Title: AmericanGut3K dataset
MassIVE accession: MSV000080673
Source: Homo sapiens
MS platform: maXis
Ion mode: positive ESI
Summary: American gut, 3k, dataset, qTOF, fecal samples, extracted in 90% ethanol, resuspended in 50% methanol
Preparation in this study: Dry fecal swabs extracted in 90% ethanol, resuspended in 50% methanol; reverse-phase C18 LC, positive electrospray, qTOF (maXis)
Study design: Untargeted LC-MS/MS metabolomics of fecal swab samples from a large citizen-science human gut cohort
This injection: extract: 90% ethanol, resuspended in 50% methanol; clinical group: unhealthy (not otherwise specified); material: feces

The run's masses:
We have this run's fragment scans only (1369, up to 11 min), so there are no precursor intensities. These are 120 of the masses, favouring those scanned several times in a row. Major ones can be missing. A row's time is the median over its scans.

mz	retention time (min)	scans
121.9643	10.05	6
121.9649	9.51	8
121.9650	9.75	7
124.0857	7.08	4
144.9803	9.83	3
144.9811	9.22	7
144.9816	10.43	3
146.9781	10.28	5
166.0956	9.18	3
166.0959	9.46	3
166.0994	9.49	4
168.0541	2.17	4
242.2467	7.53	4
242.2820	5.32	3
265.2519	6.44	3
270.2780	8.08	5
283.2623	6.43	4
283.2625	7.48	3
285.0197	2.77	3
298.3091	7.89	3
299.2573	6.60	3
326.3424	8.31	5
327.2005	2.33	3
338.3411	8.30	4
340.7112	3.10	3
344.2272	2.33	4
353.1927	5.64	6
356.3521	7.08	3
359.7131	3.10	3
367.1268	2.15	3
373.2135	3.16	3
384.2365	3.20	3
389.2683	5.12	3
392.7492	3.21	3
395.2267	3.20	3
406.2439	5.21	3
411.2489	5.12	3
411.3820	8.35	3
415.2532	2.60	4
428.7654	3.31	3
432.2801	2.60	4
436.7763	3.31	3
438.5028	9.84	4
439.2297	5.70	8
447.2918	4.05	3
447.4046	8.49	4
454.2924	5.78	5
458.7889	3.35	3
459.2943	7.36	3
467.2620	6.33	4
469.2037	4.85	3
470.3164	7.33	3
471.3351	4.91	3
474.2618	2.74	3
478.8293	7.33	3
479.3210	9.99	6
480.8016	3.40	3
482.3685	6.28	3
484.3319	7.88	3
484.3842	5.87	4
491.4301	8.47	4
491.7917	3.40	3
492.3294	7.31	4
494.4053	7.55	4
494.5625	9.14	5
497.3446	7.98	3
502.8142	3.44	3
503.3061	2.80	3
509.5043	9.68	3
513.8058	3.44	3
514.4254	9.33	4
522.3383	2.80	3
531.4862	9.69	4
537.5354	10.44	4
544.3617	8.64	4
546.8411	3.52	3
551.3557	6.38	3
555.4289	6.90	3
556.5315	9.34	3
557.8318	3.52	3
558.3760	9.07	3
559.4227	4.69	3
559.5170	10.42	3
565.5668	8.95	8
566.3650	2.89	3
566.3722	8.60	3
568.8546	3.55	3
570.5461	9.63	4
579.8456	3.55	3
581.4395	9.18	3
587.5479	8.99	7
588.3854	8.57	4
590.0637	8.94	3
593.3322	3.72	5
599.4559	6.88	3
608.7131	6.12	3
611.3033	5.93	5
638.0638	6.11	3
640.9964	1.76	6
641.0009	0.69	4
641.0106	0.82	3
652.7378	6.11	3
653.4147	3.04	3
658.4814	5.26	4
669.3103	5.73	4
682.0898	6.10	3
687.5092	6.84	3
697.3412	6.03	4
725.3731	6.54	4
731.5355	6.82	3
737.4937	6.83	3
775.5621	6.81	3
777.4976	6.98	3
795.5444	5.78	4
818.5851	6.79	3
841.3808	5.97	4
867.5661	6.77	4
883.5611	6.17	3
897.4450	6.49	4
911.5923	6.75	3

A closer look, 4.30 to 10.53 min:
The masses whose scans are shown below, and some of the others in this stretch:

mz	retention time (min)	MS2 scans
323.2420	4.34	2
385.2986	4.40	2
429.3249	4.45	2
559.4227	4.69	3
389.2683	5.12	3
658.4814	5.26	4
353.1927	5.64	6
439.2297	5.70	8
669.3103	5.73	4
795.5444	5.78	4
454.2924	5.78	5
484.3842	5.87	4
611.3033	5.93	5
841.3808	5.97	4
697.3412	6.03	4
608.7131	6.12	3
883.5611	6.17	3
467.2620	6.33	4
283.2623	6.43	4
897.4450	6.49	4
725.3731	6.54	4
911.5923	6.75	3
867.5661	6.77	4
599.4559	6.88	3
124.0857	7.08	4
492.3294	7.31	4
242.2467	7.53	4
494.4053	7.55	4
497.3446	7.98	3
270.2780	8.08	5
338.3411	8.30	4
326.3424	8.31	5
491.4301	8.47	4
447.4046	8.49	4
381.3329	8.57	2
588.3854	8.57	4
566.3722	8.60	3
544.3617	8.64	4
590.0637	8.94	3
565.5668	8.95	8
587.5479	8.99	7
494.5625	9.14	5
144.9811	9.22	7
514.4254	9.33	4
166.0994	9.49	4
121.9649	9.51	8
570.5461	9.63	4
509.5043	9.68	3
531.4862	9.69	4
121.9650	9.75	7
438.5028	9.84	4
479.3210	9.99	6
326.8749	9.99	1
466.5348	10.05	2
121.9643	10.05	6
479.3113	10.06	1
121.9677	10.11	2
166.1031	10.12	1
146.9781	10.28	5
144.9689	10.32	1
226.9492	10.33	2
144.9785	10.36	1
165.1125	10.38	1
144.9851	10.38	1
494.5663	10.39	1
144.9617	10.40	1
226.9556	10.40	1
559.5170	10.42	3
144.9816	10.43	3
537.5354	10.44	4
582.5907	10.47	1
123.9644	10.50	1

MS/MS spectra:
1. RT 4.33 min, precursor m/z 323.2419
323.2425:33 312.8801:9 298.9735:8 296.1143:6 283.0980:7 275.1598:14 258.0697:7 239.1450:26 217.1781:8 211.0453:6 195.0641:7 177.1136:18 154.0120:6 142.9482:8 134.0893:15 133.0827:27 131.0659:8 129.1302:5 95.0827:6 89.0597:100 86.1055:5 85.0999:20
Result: Fragments: 217.1781 C12H25O3+, 89.0597 C4H9O2+. C16H35O6+; most likely C16H34O6 as [M+H]+. No structure assigned.

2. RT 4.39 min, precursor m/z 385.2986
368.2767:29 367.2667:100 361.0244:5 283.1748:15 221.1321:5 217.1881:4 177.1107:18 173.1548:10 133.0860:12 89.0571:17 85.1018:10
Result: Low-mass fragments fit 133.0860 C6H13O3+, 85.1018 C6H13+.

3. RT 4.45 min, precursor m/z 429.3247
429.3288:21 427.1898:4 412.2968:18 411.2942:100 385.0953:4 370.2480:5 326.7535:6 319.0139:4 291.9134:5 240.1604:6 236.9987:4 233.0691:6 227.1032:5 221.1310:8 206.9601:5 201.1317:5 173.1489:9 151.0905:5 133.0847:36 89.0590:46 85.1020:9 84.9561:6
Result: Low-mass fragments fit 89.0590 C4H9O2+, 85.1020 C6H13+. Often a marker: 89.0590 (polyethylene glycol unit); isomers are possible.

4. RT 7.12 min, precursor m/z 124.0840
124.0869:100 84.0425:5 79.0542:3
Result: The ion is C6H10N3+.

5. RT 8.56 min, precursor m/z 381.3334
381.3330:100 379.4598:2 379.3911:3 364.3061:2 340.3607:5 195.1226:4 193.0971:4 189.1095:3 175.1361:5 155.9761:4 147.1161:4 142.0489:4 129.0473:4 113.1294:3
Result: The ion is C22H46NaO3+. This ion alone may not settle the call.

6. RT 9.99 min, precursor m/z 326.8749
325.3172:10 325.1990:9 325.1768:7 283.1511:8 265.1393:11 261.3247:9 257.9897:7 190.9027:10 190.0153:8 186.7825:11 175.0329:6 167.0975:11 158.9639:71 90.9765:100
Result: Reads as salt cluster ion (C2H4O4Cl2F3Na3K+). A better scan would help confirm this. Estimated probability 0.93.

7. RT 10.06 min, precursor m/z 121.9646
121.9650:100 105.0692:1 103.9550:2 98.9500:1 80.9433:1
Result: Likely inorganic or metal-containing ion. Estimated probability 0.80.

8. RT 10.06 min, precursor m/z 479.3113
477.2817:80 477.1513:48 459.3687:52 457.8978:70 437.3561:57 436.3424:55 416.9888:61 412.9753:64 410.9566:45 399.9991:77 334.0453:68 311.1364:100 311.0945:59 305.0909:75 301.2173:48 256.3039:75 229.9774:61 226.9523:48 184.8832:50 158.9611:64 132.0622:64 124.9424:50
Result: Best ion formula, uncertain: C24H48O7P+. A better scan would help confirm this.

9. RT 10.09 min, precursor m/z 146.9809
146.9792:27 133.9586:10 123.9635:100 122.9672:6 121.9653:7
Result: Likely inorganic or metal-containing ion. Estimated probability 0.80.

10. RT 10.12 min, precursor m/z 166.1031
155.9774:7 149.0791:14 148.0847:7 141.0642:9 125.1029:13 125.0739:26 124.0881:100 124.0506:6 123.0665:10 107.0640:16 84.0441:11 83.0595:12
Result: Not annotated.

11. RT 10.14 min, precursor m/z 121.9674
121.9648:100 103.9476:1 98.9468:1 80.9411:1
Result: Likely inorganic or metal-containing ion. Estimated probability 0.80.

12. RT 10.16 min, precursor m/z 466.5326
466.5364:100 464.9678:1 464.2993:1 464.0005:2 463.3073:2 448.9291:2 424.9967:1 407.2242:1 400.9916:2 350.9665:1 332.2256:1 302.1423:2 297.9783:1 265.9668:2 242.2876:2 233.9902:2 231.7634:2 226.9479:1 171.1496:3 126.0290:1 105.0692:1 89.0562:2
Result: Best ion formula, uncertain: C32H68N+. A better scan would help confirm this.

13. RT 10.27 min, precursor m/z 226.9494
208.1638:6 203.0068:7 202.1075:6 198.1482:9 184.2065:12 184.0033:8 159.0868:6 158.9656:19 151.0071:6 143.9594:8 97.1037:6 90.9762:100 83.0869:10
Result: Likely salt cluster ion. Estimated probability 0.97.

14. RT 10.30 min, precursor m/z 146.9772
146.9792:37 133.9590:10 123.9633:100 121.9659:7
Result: Likely inorganic or metal-containing ion. Estimated probability 0.80.

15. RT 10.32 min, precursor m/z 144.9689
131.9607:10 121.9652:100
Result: Likely inorganic or metal-containing ion. Estimated probability 0.80.

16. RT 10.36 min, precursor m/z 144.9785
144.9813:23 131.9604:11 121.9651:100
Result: Likely inorganic or metal-containing ion. A better scan would help confirm this. Estimated probability 0.56.

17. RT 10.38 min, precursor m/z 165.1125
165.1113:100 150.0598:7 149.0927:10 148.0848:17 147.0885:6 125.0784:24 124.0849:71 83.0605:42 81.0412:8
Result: Possibly a dimer of the ion at 83.0605. Losses from the precursor: NH3 to 148.0848. Low-mass fragments fit 83.0605 C4H7N2+.

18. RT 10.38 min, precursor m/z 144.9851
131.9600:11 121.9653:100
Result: Likely inorganic or metal-containing ion. A better scan would help confirm this. Estimated probability 0.55.

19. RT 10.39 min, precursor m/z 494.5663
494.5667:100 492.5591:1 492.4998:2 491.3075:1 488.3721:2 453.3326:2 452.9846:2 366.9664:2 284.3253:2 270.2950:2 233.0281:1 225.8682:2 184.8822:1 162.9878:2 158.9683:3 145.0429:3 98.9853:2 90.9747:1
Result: Best ion formula, uncertain: C34H72N+. A better scan would help confirm this.

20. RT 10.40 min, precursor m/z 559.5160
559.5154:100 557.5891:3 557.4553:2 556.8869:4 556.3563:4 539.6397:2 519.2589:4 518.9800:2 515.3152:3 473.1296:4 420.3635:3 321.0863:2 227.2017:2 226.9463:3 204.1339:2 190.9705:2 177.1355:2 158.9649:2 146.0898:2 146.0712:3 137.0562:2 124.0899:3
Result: Best ion formula, uncertain: C34H68N2NaO2+. This ion alone may not settle the call.

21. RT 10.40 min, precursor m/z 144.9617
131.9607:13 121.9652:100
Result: Likely inorganic or metal-containing ion. Estimated probability 0.80.

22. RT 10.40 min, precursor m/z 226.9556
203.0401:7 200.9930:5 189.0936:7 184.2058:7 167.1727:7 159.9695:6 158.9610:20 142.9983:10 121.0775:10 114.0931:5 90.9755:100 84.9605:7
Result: Likely inorganic or metal-containing ion. A better scan would help confirm this. Estimated probability 0.58.

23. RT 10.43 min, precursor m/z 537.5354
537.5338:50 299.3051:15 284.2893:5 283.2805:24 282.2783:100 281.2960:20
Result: [M+H]+ of C34H68N2O2; a weak lead is N-[2-(hexadecanoylamino)ethyl]hexadecanamide, CCCCCCCCCCCCCCCC(=O)NCCNC(=O)CCCCCCCCCCCCCCC or something close to it. A better scan would help confirm this. Estimated probability 0.70.

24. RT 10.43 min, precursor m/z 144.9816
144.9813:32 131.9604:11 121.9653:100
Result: Likely inorganic or metal-containing ion. Estimated probability 0.80.

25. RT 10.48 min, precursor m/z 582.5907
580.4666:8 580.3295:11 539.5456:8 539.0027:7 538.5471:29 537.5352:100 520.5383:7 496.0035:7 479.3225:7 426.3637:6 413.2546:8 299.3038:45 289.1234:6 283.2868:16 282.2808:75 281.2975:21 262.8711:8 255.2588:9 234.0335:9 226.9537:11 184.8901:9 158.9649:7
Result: Best ion formula, uncertain: C36H76N3O2+. A better scan would help confirm this.

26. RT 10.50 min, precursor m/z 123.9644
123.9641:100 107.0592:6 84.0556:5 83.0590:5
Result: Likely inorganic or metal-containing ion. A better scan would help confirm this. Estimated probability 0.59.

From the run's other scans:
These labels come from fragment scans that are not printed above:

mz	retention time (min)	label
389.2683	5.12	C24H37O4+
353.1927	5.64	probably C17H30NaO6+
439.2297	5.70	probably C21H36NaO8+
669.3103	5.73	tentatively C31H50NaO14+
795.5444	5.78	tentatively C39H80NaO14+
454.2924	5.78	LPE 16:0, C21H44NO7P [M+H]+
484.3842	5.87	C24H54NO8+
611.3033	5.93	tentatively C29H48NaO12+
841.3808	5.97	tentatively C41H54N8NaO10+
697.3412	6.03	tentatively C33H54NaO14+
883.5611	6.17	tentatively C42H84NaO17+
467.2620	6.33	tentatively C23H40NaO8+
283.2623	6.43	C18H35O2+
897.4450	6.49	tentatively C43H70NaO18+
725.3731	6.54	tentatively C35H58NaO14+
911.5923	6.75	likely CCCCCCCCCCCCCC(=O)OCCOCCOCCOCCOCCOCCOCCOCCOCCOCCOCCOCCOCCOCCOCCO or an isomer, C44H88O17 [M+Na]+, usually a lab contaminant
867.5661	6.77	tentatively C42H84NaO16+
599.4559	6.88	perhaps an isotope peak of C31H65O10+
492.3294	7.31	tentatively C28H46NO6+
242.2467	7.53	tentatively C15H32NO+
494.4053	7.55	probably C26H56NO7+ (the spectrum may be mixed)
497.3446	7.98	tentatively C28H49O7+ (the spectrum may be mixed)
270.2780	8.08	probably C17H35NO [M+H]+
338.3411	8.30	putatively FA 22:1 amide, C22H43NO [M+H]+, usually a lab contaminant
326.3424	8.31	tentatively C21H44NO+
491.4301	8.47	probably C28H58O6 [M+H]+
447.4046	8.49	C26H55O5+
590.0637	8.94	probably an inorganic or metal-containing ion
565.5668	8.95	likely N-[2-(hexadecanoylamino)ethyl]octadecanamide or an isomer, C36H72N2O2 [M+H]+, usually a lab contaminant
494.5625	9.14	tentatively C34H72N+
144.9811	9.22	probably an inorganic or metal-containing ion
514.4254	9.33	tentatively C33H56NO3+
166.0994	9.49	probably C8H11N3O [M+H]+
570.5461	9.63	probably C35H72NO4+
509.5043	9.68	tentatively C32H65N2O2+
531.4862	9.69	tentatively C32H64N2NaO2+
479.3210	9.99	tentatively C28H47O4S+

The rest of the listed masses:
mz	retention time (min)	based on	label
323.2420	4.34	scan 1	probably C16H34O6 [M+H]+
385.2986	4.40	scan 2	unassigned
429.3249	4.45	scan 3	unassigned
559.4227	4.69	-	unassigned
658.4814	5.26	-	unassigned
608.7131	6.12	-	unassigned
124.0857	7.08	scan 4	probably C6H10N3+
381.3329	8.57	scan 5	probably C22H46NaO3+
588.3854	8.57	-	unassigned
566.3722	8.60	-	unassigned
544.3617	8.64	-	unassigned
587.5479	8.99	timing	probably [M+Na]+ of the molecule that gives 565.5668 (likely N-[2-(hexadecanoylamino)ethyl]octadecanamide or an isomer), usually a lab contaminant
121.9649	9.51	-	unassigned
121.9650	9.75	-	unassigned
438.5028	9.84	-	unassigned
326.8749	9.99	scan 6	probably a salt cluster ion
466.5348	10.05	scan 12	tentatively C32H68N+
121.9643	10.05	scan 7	probably an inorganic or metal-containing ion
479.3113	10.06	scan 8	tentatively C24H48O7P+
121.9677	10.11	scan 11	probably an inorganic or metal-containing ion
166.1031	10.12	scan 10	unassigned
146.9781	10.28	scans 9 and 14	probably an inorganic or metal-containing ion
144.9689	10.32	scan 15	probably an inorganic or metal-containing ion
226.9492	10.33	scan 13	probably a salt cluster ion
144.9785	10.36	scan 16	probably an inorganic or metal-containing ion
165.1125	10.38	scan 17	unassigned
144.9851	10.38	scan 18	probably an inorganic or metal-containing ion
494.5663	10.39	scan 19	tentatively C34H72N+
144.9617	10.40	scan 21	probably an inorganic or metal-containing ion
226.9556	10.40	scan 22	probably an inorganic or metal-containing ion
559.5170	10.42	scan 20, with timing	probably [M+Na]+ of the molecule that gives 537.5354 (tentatively N-[2-(hexadecanoylamino)ethyl]hexadecanamide or an isomer), usually a lab contaminant
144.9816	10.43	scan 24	probably an inorganic or metal-containing ion
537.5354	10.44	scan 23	tentatively N-[2-(hexadecanoylamino)ethyl]hexadecanamide or an isomer, C34H68N2O2 [M+H]+, usually a lab contaminant
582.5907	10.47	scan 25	tentatively C36H76N3O2+
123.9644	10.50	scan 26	probably an inorganic or metal-containing ion

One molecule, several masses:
- At 8.95 min, 2 masses probably come from one molecule, likely N-[2-(hexadecanoylamino)ethyl]octadecanamide or an isomer (C36H72N2O2), usually a lab contaminant: 565.5668 [M+H]+ and 587.5479 [M+Na]+.
- At 10.44 min, 2 masses probably come from one molecule, tentatively N-[2-(hexadecanoylamino)ethyl]hexadecanamide or an isomer (C34H68N2O2), usually a lab contaminant: 537.5354 [M+H]+ and 559.5170 [M+Na]+.